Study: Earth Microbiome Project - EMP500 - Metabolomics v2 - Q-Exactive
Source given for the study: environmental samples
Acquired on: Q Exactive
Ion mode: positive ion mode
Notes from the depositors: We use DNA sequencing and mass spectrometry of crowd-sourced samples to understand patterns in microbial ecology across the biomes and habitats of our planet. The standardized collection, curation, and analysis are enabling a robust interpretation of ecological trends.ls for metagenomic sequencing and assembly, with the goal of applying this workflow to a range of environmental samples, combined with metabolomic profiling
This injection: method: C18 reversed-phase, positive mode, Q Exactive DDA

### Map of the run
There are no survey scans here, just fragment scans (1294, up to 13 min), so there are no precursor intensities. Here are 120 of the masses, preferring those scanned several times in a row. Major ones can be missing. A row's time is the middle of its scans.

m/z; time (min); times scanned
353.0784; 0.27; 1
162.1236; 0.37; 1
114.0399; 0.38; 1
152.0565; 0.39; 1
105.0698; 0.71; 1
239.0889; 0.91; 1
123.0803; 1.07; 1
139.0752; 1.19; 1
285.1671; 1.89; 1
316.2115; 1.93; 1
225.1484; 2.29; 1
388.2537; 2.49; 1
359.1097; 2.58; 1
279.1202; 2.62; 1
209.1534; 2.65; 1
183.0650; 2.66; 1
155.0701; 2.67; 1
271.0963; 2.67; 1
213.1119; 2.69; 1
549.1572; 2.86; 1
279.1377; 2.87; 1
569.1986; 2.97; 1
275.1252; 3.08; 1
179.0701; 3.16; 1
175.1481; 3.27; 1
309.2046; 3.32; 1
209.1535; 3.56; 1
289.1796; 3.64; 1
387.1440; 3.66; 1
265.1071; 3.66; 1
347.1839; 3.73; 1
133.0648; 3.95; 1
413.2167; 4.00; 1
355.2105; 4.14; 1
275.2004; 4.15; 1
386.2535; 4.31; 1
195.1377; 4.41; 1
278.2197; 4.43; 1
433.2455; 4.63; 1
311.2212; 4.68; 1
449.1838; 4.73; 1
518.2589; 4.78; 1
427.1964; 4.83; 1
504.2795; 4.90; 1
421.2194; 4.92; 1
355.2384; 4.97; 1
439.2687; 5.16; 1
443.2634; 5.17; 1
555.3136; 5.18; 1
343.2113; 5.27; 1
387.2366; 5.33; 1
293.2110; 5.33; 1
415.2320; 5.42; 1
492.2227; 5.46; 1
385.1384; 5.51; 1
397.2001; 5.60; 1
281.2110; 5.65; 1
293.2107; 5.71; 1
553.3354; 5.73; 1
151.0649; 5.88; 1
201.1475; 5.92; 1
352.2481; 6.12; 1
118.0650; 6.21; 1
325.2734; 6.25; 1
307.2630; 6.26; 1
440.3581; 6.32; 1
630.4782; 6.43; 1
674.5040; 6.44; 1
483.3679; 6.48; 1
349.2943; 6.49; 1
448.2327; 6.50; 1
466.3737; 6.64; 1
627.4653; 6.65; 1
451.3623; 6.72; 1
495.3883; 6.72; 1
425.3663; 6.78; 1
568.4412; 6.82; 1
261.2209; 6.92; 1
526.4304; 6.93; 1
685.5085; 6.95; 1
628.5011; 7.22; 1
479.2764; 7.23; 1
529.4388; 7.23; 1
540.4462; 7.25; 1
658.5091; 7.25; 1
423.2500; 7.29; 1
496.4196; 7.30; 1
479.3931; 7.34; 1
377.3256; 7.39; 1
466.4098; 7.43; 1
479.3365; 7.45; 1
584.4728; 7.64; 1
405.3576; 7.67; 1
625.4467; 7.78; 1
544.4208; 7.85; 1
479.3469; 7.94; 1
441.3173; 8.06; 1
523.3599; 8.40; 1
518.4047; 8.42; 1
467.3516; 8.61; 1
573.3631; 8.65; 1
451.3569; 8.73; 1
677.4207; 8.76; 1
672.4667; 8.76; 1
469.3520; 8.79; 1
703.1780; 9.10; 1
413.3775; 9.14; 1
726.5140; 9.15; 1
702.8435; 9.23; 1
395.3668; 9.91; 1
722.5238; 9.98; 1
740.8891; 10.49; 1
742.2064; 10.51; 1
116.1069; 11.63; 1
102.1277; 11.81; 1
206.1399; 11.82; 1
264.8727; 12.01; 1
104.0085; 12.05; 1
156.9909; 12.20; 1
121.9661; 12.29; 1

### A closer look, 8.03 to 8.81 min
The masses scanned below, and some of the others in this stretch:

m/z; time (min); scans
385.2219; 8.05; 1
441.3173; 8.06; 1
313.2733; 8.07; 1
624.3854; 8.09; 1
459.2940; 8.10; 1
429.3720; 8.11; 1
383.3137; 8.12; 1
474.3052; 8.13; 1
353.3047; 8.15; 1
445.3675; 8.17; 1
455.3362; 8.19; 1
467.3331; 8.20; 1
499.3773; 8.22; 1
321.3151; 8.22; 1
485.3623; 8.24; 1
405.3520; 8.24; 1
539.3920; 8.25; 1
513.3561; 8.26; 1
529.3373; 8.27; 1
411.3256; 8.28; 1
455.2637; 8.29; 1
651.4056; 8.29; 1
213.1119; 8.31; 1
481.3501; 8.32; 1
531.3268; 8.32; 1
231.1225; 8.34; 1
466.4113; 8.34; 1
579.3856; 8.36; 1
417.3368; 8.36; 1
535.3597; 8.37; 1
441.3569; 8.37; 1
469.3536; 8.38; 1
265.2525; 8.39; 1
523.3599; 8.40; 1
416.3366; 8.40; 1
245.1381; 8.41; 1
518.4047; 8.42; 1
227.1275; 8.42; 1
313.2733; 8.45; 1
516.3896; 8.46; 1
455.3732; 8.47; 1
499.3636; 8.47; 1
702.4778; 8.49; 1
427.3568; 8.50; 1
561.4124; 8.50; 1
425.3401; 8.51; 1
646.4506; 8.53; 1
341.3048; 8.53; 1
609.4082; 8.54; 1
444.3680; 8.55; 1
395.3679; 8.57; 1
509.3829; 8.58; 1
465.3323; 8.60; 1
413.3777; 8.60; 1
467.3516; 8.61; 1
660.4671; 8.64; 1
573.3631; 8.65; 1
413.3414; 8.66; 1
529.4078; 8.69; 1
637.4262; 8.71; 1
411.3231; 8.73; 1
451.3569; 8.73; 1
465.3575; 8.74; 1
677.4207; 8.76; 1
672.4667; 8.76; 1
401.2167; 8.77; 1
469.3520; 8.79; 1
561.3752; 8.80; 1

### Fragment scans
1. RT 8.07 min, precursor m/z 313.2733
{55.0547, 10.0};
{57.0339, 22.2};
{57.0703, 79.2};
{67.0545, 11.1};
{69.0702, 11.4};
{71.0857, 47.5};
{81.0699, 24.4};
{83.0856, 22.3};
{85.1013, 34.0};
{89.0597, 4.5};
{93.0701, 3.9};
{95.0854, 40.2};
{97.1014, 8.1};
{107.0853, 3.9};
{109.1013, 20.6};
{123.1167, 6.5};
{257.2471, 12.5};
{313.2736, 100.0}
Ion formula C19H37O3+; adduct and structure open. Confidence 1.00. Likely class: Glycerolipids.
Peak assignments:
- 55.0547: C4H7+
- 57.0339: C3H5O+
- 57.0703: C4H9+
- 67.0545: C5H7+
- 69.0702: C5H9+
- 71.0857: C5H11+
- 81.0699: C6H9+
- 83.0856: C6H11+
- 85.1013: C6H13+
- 93.0701: C7H9+
- 95.0854: C7H11+
- 97.1014: C7H13+
- 107.0853: C8H11+
- 109.1013: C8H13+
- 123.1167: C9H15+
- 257.2471: C16H33O2+ loss of C3H4O
- 313.2736: C19H37O3+ precursor

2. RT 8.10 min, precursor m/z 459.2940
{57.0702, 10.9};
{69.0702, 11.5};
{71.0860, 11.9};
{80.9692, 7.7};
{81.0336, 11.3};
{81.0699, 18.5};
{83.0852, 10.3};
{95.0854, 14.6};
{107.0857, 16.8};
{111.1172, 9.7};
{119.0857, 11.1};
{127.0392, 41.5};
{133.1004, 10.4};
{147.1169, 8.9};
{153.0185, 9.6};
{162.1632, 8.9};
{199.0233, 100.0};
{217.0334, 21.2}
Likely formula C24H42O8 ([M+H]+, ion C24H43O8+). Confidence 0.89. Likely class: Carboxylic acids and derivatives.
Structure candidates for C24H42O8 [M+H]+, most likely first:
- 0.05 tetrabutyl butane-1,2,3,4-tetracarboxylate, CCCCOC(=O)CC(C(=O)OCCCC)C(CC(=O)OCCCC)C(=O)OCCCC
- 0.05 tetrakis(2-methylpropyl) butane-1,2,3,4-tetracarboxylate, CC(C)COC(=O)CC(C(=O)OCC(C)C)C(CC(=O)OCC(C)C)C(=O)OCC(C)C
- 0.90 none of these
Peak assignments:
- 57.0702: C4H9+
- 69.0702: C5H9+
- 71.0860: C5H11+
- 81.0336: C5H5O+
- 81.0699: C6H9+
- 83.0852: C6H11+
- 95.0854: C7H11+
- 107.0857: C8H11+
- 111.1172: C8H15+
- 119.0857: C9H11+
- 127.0392: C6H7O3+
- 133.1004: C10H13+
- 147.1169: C11H15+
- 153.0185: C7H5O4+
- 199.0233: C8H7O6+
- 217.0334: C8H9O7+

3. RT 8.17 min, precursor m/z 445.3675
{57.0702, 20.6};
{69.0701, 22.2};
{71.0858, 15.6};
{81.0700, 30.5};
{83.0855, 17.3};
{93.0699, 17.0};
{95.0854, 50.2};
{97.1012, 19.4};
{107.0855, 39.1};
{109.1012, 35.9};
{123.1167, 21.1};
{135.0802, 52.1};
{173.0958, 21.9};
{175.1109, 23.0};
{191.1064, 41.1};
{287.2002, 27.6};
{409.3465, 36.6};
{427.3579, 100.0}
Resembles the [M+H-H2O]+ spectrum of cholestan-6-oxo-3,5-diol (LMST01010126) (CC(C)CCCC(C)C1CCC2C3CC(=O)C4(O)CC(O)CCC4(C)C3CCC12C, m/z 401.3414); the precursor differs by +C2H4O. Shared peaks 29, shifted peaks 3. That gives C29H49O3+. The scaffold is a hypothesis.
Peak assignments:
- 57.0702: C4H9+
- 69.0701: C5H9+
- 71.0858: C5H11+
- 81.0700: C6H9+
- 83.0855: C6H11+
- 93.0699: C7H9+
- 95.0854: C7H11+
- 97.1012: C7H13+
- 107.0855: C8H11+
- 109.1012: C8H13+
- 123.1167: C9H15+
- 135.0802: C9H11O+
- 175.1109: C12H15O+
- 409.3465: C29H45O+ loss of 2 H2O
- 427.3579: C29H47O2+ loss of H2O

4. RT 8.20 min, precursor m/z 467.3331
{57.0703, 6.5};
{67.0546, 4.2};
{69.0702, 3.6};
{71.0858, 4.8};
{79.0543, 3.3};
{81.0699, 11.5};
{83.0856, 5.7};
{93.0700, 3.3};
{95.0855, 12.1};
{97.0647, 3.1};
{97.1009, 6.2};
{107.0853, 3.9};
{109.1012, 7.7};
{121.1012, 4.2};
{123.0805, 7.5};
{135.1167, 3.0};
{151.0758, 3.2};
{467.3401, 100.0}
Low-mass fragments fit 135.1167 C10H15+, 123.0805 C8H11O+, 121.1012 C9H13+, 109.1012 C8H13+, 107.0853 C8H11+, 97.1009 C7H13+, 97.0647 C6H9O+, 95.0855 C7H11+, 93.0700 C7H9+, 83.0856 C6H11+, 81.0699 C6H9+, 79.0543 C6H7+, 71.0858 C5H11+, 69.0702 C5H9+, 67.0546 C5H7+, 57.0703 C4H9+.

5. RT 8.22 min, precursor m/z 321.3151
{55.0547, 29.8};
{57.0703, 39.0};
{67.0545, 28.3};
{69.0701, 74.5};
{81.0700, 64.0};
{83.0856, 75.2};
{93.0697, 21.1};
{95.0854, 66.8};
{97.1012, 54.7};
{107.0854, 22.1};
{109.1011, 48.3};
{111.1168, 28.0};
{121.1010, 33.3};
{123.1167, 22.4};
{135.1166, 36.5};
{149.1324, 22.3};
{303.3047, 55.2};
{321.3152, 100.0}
Ion formula C22H41O+; adduct and structure open. Confidence 1.00. Likely class: Fatty Acyls.
Peak assignments:
- 55.0547: C4H7+
- 57.0703: C4H9+
- 67.0545: C5H7+
- 69.0701: C5H9+
- 81.0700: C6H9+
- 83.0856: C6H11+
- 93.0697: C7H9+
- 95.0854: C7H11+
- 97.1012: C7H13+
- 107.0854: C8H11+
- 109.1011: C8H13+
- 111.1168: C8H15+
- 121.1010: C9H13+
- 123.1167: C9H15+
- 135.1166: C10H15+
- 149.1324: C11H17+
- 303.3047: C22H39+ loss of H2O
- 321.3152: C22H41O+ precursor

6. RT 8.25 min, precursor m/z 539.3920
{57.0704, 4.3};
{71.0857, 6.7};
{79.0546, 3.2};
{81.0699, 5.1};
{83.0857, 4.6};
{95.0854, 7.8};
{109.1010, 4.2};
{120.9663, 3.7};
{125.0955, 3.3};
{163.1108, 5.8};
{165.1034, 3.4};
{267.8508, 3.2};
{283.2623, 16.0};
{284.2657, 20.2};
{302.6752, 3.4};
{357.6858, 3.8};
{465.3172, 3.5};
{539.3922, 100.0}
Ion formula probably C31H55O7+. A better scan would help confirm this. Confidence 0.76.
Peak assignments:
- 57.0704: C4H9+
- 71.0857: C5H11+
- 79.0546: C6H7+
- 81.0699: C6H9+
- 83.0857: C6H11+
- 95.0854: C7H11+
- 109.1010: C8H13+
- 125.0955: C8H13O+
- 163.1108: C11H15O+
- 283.2623: C18H35O2+
- 539.3922: C31H55O7+ precursor

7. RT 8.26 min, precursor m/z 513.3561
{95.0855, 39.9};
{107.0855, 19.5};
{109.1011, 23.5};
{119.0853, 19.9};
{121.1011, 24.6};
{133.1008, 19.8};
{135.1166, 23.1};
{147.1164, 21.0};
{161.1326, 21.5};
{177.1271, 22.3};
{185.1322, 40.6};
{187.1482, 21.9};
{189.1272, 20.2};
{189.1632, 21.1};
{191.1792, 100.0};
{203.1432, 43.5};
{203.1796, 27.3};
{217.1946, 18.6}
Likely formula C30H50O5 ([M+Na]+, ion C30H50NaO5+). A better scan would help confirm this. Confidence 0.79.
Peak assignments:
- 95.0855: C7H11+
- 107.0855: C8H11+
- 109.1011: C8H13+
- 119.0853: C9H11+
- 121.1011: C9H13+
- 133.1008: C10H13+
- 135.1166: C10H15+
- 147.1164: C11H15+
- 161.1326: C12H17+
- 177.1271: C12H17O+
- 185.1322: C14H17+
- 187.1482: C14H19+
- 189.1272: C13H17O+
- 189.1632: C14H21+
- 191.1792: C14H23+
- 203.1432: C14H19O+
- 203.1796: C15H23+
- 217.1946: C16H25+

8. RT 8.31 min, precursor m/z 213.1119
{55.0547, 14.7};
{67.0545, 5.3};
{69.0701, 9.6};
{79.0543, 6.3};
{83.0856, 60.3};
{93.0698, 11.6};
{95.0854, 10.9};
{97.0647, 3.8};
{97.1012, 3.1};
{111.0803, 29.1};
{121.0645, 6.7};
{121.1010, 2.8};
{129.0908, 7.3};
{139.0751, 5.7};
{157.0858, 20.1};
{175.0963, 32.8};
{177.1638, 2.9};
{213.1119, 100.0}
Ion formula C11H17O4+; adduct and structure open. Confidence 0.99.
Structure candidates, most likely first:
- 0.26 8-oxo-8-prop-2-ynoxyoctanoic acid, C#CCOC(=O)CCCCCCC(=O)O as [M+H]+
- 0.12 8-(oxiran-2-ylmethoxy)-8-oxooctanoic acid, O=C(O)CCCCCCC(=O)OCC1CO1 as [M+H-H2O]+
- 0.62 none of these
Peak assignments:
- 55.0547: C4H7+
- 67.0545: C5H7+
- 69.0701: C5H9+
- 79.0543: C6H7+
- 83.0856: C6H11+
- 93.0698: C7H9+
- 95.0854: C7H11+
- 97.0647: C6H9O+
- 97.1012: C7H13+
- 111.0803: C7H11O+
- 121.0645: C8H9O+ loss of C3H8O3
- 121.1010: C9H13+ loss of C2H4O4
- 129.0908: C7H13O2+ loss of C4H4O2
- 139.0751: C8H11O2+ loss of C3H6O2
- 157.0858: C8H13O3+ loss of C3H4O
- 175.0963: C8H15O4+ loss of C3H2
- 213.1119: C11H17O4+ precursor

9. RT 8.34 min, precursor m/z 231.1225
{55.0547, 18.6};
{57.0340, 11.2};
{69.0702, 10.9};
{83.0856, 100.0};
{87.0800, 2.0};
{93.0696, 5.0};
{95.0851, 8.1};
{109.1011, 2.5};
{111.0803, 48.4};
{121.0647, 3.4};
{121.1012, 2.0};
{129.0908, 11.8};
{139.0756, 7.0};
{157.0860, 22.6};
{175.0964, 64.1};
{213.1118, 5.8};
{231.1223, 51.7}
Ion formula C11H19O5+; adduct and structure open. Confidence 0.99.
Structure candidates for C11H18O5 [M+H]+, most likely first:
- 0.24 8-(oxiran-2-ylmethoxy)-8-oxooctanoic acid, O=C(O)CCCCCCC(=O)OCC1CO1
- 0.03 O=C1CCCCCCC(=O)OC(CO)CO1 (in silico)
- 0.73 none of these
Peak assignments:
- 55.0547: C4H7+
- 57.0340: C3H5O+
- 69.0702: C5H9+
- 83.0856: C6H11+
- 93.0696: C7H9+
- 95.0851: C7H11+
- 111.0803: C7H11O+
- 129.0908: C7H13O2+
- 139.0756: C8H11O2+ loss of C3H8O3
- 157.0860: C8H13O3+ loss of C3H6O2
- 175.0964: C8H15O4+ loss of C3H4O
- 213.1118: C11H17O4+ loss of H2O
- 231.1223: C11H19O5+ precursor

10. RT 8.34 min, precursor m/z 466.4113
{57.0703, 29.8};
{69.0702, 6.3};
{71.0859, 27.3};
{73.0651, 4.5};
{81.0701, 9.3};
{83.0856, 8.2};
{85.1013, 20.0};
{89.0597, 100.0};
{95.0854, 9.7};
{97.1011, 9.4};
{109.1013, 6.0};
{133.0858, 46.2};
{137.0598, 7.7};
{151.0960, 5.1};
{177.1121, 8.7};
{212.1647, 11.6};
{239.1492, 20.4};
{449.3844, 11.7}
Likely formula C25H52O6 ([M+NH4]+, ion C25H56NO6+). Confidence 0.92.
Peak assignments:
- 57.0703: C4H9+
- 69.0702: C5H9+
- 71.0859: C5H11+
- 73.0651: C4H9O+
- 81.0701: C6H9+
- 83.0856: C6H11+
- 85.1013: C6H13+
- 95.0854: C7H11+
- 97.1011: C7H13+
- 109.1013: C8H13+
- 137.0598: C8H9O2+
- 151.0960: C6H15O4+
- 212.1647: C12H22NO2+
- 239.1492: C10H23O6+
- 449.3844: C25H53O6+ loss of NH3

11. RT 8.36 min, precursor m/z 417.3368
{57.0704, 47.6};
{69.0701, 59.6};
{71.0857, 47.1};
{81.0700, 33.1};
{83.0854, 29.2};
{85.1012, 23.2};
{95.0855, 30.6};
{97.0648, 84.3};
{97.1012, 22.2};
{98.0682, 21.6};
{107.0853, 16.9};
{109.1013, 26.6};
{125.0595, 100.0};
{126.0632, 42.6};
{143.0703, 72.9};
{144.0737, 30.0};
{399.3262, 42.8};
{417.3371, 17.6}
Ion formula probably C27H45O3+. A better scan would help confirm this. Confidence 0.89.
Peak assignments:
- 57.0704: C4H9+
- 69.0701: C5H9+
- 71.0857: C5H11+
- 81.0700: C6H9+
- 83.0854: C6H11+
- 85.1012: C6H13+
- 95.0855: C7H11+
- 97.0648: C6H9O+
- 97.1012: C7H13+
- 107.0853: C8H11+
- 109.1013: C8H13+
- 125.0595: C7H9O2+
- 143.0703: C7H11O3+
- 399.3262: C27H43O2+ loss of H2O
- 417.3371: C27H45O3+ precursor

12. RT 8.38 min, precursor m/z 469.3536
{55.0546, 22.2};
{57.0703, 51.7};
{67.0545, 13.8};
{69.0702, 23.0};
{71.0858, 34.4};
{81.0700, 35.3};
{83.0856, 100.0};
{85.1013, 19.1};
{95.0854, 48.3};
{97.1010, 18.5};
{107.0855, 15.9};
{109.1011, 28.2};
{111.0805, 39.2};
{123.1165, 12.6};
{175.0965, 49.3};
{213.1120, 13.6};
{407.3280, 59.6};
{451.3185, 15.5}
Candidate ion formulas, none certain: C28H45N4O2+ 0.11. Low-mass fragments fit 123.1165 C9H15+, 111.0805 C7H11O+, 109.1011 C8H13+, 107.0855 C8H11+, 97.1010 C7H13+, 95.0854 C7H11+, 85.1013 C6H13+, 83.0856 C6H11+, 81.0700 C6H9+, 71.0858 C5H11+, 69.0702 C5H9+, 67.0545 C5H7+, 57.0703 C4H9+, 55.0546 C4H7+.

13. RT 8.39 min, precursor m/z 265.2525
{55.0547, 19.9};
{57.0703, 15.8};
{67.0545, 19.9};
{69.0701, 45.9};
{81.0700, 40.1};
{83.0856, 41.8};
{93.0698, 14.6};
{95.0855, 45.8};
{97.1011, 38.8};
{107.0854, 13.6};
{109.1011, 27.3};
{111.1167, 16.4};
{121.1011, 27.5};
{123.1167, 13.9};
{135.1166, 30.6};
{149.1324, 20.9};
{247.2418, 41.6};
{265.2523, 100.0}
Ion formula C18H33O+; adduct and structure open. Confidence 1.00. Likely class: Fatty Acyls.
Peak assignments:
- 55.0547: C4H7+
- 57.0703: C4H9+
- 67.0545: C5H7+
- 69.0701: C5H9+
- 81.0700: C6H9+
- 83.0856: C6H11+
- 93.0698: C7H9+
- 95.0855: C7H11+
- 97.1011: C7H13+
- 107.0854: C8H11+
- 109.1011: C8H13+
- 111.1167: C8H15+
- 121.1011: C9H13+
- 123.1167: C9H15+
- 135.1166: C10H15+
- 149.1324: C11H17+
- 247.2418: C18H31+ loss of H2O
- 265.2523: C18H33O+ precursor

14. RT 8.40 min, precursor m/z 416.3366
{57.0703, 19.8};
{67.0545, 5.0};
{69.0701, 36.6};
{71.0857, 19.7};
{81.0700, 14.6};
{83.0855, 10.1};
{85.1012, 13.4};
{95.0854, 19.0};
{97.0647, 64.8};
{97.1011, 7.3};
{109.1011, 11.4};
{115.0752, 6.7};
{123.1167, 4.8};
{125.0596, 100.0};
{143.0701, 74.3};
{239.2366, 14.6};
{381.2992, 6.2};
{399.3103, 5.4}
Ion formula C23H46NO5+; adduct and structure open. Confidence 1.00. Likely class: Fatty Acyls.
Peak assignments:
- 57.0703: C4H9+
- 67.0545: C5H7+
- 69.0701: C5H9+
- 71.0857: C5H11+
- 81.0700: C6H9+
- 83.0855: C6H11+
- 85.1012: C6H13+
- 95.0854: C7H11+
- 97.0647: C6H9O+
- 97.1011: C7H13+
- 109.1011: C8H13+
- 115.0752: C6H11O2+
- 123.1167: C9H15+
- 125.0596: C7H9O2+
- 143.0701: C7H11O3+
- 239.2366: C16H31O+
- 381.2992: C23H41O4+ loss of H2O + NH3
- 399.3103: C23H43O5+ loss of NH3

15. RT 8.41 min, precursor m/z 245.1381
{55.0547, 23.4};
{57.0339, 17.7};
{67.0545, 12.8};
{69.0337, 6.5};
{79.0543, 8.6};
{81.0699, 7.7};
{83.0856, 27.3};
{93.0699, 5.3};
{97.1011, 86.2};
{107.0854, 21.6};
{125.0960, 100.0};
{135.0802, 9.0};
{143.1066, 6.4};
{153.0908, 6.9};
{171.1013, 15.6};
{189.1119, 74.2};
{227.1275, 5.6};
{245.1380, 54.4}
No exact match. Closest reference: Diethyl 2-methyl-3-oxosuccinate, CCOC(=O)C(=O)C(C)C(=O)OCC ([M+H]+ 203.0914), shifted by +42.0470 (+C3H6). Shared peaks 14, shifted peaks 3. Likely C12H20O5, observed as [M+H]+. The scaffold is a hypothesis.
Peak assignments:
- 55.0547: C4H7+
- 57.0339: C3H5O+
- 67.0545: C5H7+
- 69.0337: C4H5O+
- 79.0543: C6H7+
- 81.0699: C6H9+
- 83.0856: C6H11+
- 93.0699: C7H9+
- 97.1011: C7H13+
- 107.0854: C8H11+
- 125.0960: C8H13O+
- 135.0802: C9H11O+
- 153.0908: C9H13O2+ loss of C3H8O3
- 171.1013: C9H15O3+ loss of C3H6O2
- 189.1119: C9H17O4+ loss of C3H4O
- 245.1380: C12H21O5+ precursor

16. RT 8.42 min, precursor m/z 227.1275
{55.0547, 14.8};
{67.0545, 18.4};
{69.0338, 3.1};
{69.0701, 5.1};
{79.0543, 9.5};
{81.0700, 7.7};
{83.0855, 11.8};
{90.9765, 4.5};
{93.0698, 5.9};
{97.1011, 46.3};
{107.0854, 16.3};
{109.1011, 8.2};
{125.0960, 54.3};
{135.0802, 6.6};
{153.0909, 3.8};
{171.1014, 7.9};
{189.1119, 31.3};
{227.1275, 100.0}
Ion formula C12H19O4+; adduct and structure open. Possibly formed in the source. Confidence 0.99.
Peak assignments:
- 55.0547: C4H7+
- 67.0545: C5H7+
- 69.0338: C4H5O+
- 69.0701: C5H9+
- 79.0543: C6H7+
- 81.0700: C6H9+
- 83.0855: C6H11+
- 93.0698: C7H9+
- 97.1011: C7H13+
- 107.0854: C8H11+
- 109.1011: C8H13+
- 125.0960: C8H13O+
- 135.0802: C9H11O+ loss of C3H8O3
- 153.0909: C9H13O2+ loss of C3H6O2
- 171.1014: C9H15O3+ loss of C3H4O
- 189.1119: C9H17O4+ loss of C3H2
- 227.1275: C12H19O4+ precursor

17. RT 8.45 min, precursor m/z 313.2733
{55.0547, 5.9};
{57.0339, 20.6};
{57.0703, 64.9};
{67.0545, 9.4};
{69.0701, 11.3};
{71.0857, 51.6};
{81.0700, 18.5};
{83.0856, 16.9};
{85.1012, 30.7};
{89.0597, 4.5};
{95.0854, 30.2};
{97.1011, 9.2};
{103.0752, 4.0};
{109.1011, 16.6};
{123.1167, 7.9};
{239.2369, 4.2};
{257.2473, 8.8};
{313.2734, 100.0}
Ion formula C19H37O3+; adduct and structure open. Confidence 1.00. Likely class: Glycerolipids.
Peak assignments:
- 55.0547: C4H7+
- 57.0339: C3H5O+
- 57.0703: C4H9+
- 67.0545: C5H7+
- 69.0701: C5H9+
- 71.0857: C5H11+
- 81.0700: C6H9+
- 83.0856: C6H11+
- 85.1012: C6H13+
- 95.0854: C7H11+
- 97.1011: C7H13+
- 103.0752: C5H11O2+
- 109.1011: C8H13+
- 123.1167: C9H15+
- 239.2369: C16H31O+ loss of C3H6O2
- 257.2473: C16H33O2+ loss of C3H4O
- 313.2734: C19H37O3+ precursor

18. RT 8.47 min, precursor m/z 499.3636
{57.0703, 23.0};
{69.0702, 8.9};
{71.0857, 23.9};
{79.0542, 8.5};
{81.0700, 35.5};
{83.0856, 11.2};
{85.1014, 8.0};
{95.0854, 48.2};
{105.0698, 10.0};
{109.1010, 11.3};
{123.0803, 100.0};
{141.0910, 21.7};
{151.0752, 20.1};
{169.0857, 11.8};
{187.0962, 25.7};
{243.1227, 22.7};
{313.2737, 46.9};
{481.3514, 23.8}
Ion formula probably C28H51O7+.
Peak assignments:
- 57.0703: C4H9+
- 69.0702: C5H9+
- 71.0857: C5H11+
- 79.0542: C6H7+
- 81.0700: C6H9+
- 83.0856: C6H11+
- 85.1014: C6H13+
- 95.0854: C7H11+
- 105.0698: C8H9+
- 109.1010: C8H13+
- 123.0803: C8H11O+
- 141.0910: C8H13O2+
- 151.0752: C9H11O2+
- 169.0857: C9H13O3+
- 187.0962: C9H15O4+
- 243.1227: C12H19O5+
- 313.2737: C19H37O3+
- 481.3514: C28H49O6+ loss of H2O

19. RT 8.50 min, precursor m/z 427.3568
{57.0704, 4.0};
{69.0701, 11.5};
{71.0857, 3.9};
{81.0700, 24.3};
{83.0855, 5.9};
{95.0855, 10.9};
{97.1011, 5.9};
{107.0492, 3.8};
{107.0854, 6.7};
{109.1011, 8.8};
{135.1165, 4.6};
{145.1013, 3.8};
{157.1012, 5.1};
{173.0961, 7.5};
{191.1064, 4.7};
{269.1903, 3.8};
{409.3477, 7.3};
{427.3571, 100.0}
Ion formula C29H47O2+; adduct and structure open. Confidence 0.98.
Structure candidates for C29H46O2 [M+H]+, most likely first:
- 0.07 CCC(CCC(C)C1CCC2(C)C1CCC1C2CC(=O)C2=CC(=O)CCC21C)C(C)C
- 0.06 CCC(CCC(C)C1CCC2C3=CC(=O)C4CC(=O)CCC4(C)C3CCC21C)C(C)C (in silico)
- 0.87 none of these
Peak assignments:
- 57.0704: C4H9+
- 69.0701: C5H9+
- 71.0857: C5H11+
- 81.0700: C6H9+
- 83.0855: C6H11+
- 95.0855: C7H11+
- 97.1011: C7H13+
- 107.0492: C7H7O+
- 107.0854: C8H11+
- 109.1011: C8H13+
- 135.1165: C10H15+
- 145.1013: C11H13+
- 157.1012: C12H13+
- 173.0961: C12H13O+
- 191.1064: C12H15O2+
- 269.1903: C19H25O+
- 427.3571: C29H47O2+ precursor

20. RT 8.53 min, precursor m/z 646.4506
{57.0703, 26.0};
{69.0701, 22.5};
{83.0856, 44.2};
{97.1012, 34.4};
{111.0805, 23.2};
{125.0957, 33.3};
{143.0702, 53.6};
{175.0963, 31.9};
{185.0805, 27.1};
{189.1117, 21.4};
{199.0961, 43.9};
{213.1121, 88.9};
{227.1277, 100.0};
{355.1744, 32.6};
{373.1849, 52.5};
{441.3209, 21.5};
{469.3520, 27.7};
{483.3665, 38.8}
Ion formula probably C34H64NO10+.
Peak assignments:
- 57.0703: C4H9+
- 69.0701: C5H9+
- 83.0856: C6H11+
- 97.1012: C7H13+
- 111.0805: C7H11O+
- 125.0957: C8H13O+
- 143.0702: C7H11O3+
- 175.0963: C8H15O4+
- 185.0805: C9H13O4+
- 189.1117: C9H17O4+
- 199.0961: C10H15O4+
- 213.1121: C11H17O4+
- 227.1277: C12H19O4+
- 355.1744: C18H27O7+
- 373.1849: C18H29O8+
- 441.3209: C25H45O6+
- 469.3520: C27H49O6+
- 483.3665: C28H51O6+

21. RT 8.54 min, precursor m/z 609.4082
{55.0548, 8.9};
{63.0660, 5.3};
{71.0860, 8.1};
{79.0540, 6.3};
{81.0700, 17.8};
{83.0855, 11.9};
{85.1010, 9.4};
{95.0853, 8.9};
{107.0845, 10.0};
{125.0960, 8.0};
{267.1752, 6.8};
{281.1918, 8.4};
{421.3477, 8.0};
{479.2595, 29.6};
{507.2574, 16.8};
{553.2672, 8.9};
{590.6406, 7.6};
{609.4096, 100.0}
Low-mass fragments fit 125.0960 C8H13O+, 95.0853 C7H11+, 85.1010 C6H13+, 83.0855 C6H11+, 81.0700 C6H9+, 79.0540 C6H7+.

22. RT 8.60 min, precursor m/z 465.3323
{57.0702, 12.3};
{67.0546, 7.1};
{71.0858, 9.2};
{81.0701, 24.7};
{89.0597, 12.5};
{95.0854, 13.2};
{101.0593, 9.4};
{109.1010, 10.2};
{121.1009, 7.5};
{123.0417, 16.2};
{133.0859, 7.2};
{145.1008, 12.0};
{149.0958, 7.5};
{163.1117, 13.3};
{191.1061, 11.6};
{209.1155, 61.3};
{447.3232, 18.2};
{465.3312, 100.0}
Ion formula probably C29H46NaO3+. This ion alone may not settle the call. Confidence 0.68.
Peak assignments:
- 57.0702: C4H9+
- 67.0546: C5H7+
- 71.0858: C5H11+
- 81.0701: C6H9+
- 95.0854: C7H11+
- 101.0593: C5H9O2+
- 109.1010: C8H13+
- 121.1009: C9H13+
- 123.0417: C5H8NaO2+
- 145.1008: C11H13+
- 149.0958: C10H13O+
- 163.1117: C11H15O+
- 191.1061: C12H15O2+
- 209.1155: C10H18NaO3+
- 447.3232: C29H44NaO2+ loss of H2O
- 465.3312: C29H46NaO3+ precursor

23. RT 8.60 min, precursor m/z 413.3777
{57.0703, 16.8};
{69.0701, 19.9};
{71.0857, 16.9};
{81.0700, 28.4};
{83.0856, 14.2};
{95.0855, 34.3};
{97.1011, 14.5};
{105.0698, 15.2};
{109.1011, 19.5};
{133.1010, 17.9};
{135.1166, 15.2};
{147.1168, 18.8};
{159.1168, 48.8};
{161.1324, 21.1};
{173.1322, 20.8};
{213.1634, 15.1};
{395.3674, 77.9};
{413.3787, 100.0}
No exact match. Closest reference: 7alpha-Hydroxycholesterol, CC(C)CCCC(C)C1CCC2C3C(O)C=C4CC(O)CCC4(C)C3CCC12C ([M+H-H2O]+ 385.3465), shifted by +28.0313 (+C2H4). 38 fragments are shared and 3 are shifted. That gives C29H49O+.
Peak assignments:
- 57.0703: C4H9+
- 69.0701: C5H9+
- 71.0857: C5H11+
- 81.0700: C6H9+
- 83.0856: C6H11+
- 95.0855: C7H11+
- 97.1011: C7H13+
- 105.0698: C8H9+
- 109.1011: C8H13+
- 133.1010: C10H13+
- 135.1166: C10H15+
- 147.1168: C11H15+
- 159.1168: C12H15+
- 161.1324: C12H17+
- 173.1322: C13H17+
- 213.1634: C16H21+
- 395.3674: C29H47+ loss of H2O
- 413.3787: C29H49O+ precursor

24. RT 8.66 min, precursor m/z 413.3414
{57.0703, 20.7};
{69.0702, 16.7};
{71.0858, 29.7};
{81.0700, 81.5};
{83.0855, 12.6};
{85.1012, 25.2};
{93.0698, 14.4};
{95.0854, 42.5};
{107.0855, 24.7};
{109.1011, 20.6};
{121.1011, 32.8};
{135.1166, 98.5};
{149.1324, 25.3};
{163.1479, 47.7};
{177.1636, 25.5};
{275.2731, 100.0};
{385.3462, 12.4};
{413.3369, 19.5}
Ion formula C28H45O2+; adduct and structure open. Confidence 0.96.
Peak assignments:
- 57.0703: C4H9+
- 69.0702: C5H9+
- 71.0858: C5H11+
- 81.0700: C6H9+
- 83.0855: C6H11+
- 85.1012: C6H13+
- 93.0698: C7H9+
- 95.0854: C7H11+
- 107.0855: C8H11+
- 109.1011: C8H13+
- 121.1011: C9H13+
- 135.1166: C10H15+
- 149.1324: C11H17+
- 163.1479: C12H19+
- 177.1636: C13H21+
- 275.2731: C20H35+
- 385.3462: C27H45O+ loss of CO
- 413.3369: C28H45O2+ precursor

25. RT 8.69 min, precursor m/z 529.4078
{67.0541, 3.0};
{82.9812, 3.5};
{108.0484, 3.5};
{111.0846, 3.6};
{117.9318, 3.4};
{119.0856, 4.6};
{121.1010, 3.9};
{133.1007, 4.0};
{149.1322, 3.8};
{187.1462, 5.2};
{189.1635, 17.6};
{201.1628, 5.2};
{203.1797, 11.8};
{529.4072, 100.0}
Ion formula probably C28H58NaO7+. This ion alone may not settle the call. Confidence 0.75.
Peak assignments:
- 67.0541: C5H7+
- 119.0856: C9H11+
- 121.1010: C9H13+
- 133.1007: C10H13+
- 149.1322: C11H17+
- 189.1635: C14H21+
- 201.1628: C15H21+
- 203.1797: C15H23+
- 529.4072: C28H58NaO7+ precursor

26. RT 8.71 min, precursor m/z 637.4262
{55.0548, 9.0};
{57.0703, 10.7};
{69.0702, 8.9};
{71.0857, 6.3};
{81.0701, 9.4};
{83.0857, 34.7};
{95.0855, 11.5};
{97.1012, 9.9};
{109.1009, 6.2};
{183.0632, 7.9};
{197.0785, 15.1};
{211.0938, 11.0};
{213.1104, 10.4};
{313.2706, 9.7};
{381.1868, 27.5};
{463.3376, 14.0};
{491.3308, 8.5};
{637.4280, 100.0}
Low-mass fragments fit 109.1009 C8H13+, 97.1012 C7H13+, 95.0855 C7H11+, 83.0857 C6H11+, 81.0701 C6H9+, 71.0857 C5H11+, 69.0702 C5H9+, 57.0703 C4H9+.

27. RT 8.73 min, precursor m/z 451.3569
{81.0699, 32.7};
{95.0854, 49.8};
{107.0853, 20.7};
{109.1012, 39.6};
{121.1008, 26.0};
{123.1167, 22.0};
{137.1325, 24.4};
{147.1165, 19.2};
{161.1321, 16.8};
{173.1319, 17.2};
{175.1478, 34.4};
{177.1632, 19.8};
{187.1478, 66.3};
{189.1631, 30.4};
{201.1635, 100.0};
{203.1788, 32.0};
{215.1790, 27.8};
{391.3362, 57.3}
C31H48O3, seen as [M+H-H2O]+. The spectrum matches methyl betulonate, C=C(C)C1CCC2(C(=O)OC)CCC3(C)C(CCC4C5(C)CCC(=O)C(C)(C)C5CCC43C)C12 (MSI level 2). Isomers are not excluded.
Peak assignments:
- 81.0699: C6H9+
- 95.0854: C7H11+
- 107.0853: C8H11+
- 109.1012: C8H13+
- 121.1008: C9H13+
- 123.1167: C9H15+
- 137.1325: C10H17+
- 147.1165: C11H15+
- 161.1321: C12H17+
- 173.1319: C13H17+
- 175.1478: C13H19+
- 177.1632: C13H21+
- 187.1478: C14H19+
- 189.1631: C14H21+
- 201.1635: C15H21+
- 203.1788: C15H23+
- 215.1790: C16H23+
- 391.3362: C29H43+ loss of C2H4O2

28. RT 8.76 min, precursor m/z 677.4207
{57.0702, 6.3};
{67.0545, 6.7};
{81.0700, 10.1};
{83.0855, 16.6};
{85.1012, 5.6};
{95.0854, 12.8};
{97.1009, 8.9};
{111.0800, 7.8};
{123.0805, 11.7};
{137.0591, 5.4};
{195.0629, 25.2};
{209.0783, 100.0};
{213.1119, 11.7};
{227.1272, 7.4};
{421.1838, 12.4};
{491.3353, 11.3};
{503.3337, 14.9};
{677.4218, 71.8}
Low-mass fragments fit 123.0805 C8H11O+, 111.0800 C7H11O+, 97.1009 C7H13+, 95.0854 C7H11+, 85.1012 C6H13+, 83.0855 C6H11+, 81.0700 C6H9+, 67.0545 C5H7+, 57.0702 C4H9+.

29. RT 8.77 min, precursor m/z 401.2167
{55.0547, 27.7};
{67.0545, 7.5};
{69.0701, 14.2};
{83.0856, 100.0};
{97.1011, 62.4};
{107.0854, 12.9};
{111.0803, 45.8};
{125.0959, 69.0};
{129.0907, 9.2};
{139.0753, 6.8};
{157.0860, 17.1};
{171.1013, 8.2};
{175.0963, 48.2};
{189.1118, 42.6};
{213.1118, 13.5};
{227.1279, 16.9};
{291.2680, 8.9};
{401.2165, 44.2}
Ion formula probably C20H33O8+. Confidence 0.70.
Peak assignments:
- 55.0547: C4H7+
- 67.0545: C5H7+
- 69.0701: C5H9+
- 83.0856: C6H11+
- 97.1011: C7H13+
- 107.0854: C8H11+
- 111.0803: C7H11O+
- 125.0959: C8H13O+
- 129.0907: C7H13O2+
- 139.0753: C8H11O2+
- 157.0860: C8H13O3+
- 171.1013: C9H15O3+
- 175.0963: C8H15O4+
- 189.1118: C9H17O4+
- 213.1118: C11H17O4+
- 227.1279: C12H19O4+
- 401.2165: C20H33O8+ precursor

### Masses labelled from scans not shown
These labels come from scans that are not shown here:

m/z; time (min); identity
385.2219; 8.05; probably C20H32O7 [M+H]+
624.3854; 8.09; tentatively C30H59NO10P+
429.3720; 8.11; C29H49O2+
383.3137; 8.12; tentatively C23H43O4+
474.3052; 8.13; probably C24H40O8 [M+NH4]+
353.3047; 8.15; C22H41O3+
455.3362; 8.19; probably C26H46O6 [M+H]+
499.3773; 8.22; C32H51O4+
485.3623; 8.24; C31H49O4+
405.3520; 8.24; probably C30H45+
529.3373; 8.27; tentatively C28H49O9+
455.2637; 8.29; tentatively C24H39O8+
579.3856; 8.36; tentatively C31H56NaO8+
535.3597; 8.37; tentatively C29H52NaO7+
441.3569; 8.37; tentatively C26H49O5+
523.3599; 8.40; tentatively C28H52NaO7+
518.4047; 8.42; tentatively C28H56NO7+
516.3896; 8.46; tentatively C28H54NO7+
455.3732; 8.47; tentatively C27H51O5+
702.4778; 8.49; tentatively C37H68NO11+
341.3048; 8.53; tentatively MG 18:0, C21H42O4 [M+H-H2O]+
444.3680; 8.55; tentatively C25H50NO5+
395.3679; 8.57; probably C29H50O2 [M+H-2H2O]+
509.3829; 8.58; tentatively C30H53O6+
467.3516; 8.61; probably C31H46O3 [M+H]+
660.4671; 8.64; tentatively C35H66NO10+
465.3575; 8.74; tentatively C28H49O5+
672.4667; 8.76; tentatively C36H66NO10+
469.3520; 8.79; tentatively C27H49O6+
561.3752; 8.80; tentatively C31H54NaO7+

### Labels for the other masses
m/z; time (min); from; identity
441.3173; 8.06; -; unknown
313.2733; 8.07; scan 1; C19H37O3+
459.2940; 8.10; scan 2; probably C24H42O8 [M+H]+
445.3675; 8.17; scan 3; C29H49O3+
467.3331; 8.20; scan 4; unknown
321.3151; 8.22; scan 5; C22H41O+
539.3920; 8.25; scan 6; tentatively C31H55O7+
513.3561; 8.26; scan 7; probably C30H50O5 [M+Na]+
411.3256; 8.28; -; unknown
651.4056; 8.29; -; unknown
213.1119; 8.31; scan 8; C11H17O4+
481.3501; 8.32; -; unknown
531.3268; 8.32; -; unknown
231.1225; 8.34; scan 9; C11H19O5+
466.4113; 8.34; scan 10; probably C25H52O6 [M+NH4]+
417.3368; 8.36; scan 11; tentatively C27H45O3+
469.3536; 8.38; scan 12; unknown
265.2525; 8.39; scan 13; C18H33O+
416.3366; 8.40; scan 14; C23H46NO5+
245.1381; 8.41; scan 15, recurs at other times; probably C12H20O5 [M+H]+ (perhaps background, or a peak's tail)
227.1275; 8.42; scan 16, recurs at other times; C12H19O4+ (perhaps background, or a peak's tail)
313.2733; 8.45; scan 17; C19H37O3+
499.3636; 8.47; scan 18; tentatively C28H51O7+
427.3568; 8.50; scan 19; C29H47O2+
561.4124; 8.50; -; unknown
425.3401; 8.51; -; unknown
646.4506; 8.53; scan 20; tentatively C34H64NO10+
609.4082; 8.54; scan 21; unknown
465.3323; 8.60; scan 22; tentatively C29H46NaO3+
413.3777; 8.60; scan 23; C29H49O+
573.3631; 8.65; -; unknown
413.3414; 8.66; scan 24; C28H45O2+
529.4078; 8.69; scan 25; tentatively C28H58NaO7+
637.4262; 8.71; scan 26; unknown
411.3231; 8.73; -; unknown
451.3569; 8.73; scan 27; putatively methyl betulonate, C31H48O3 [M+H-H2O]+
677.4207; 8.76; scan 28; unknown
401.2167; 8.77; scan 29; tentatively C20H33O8+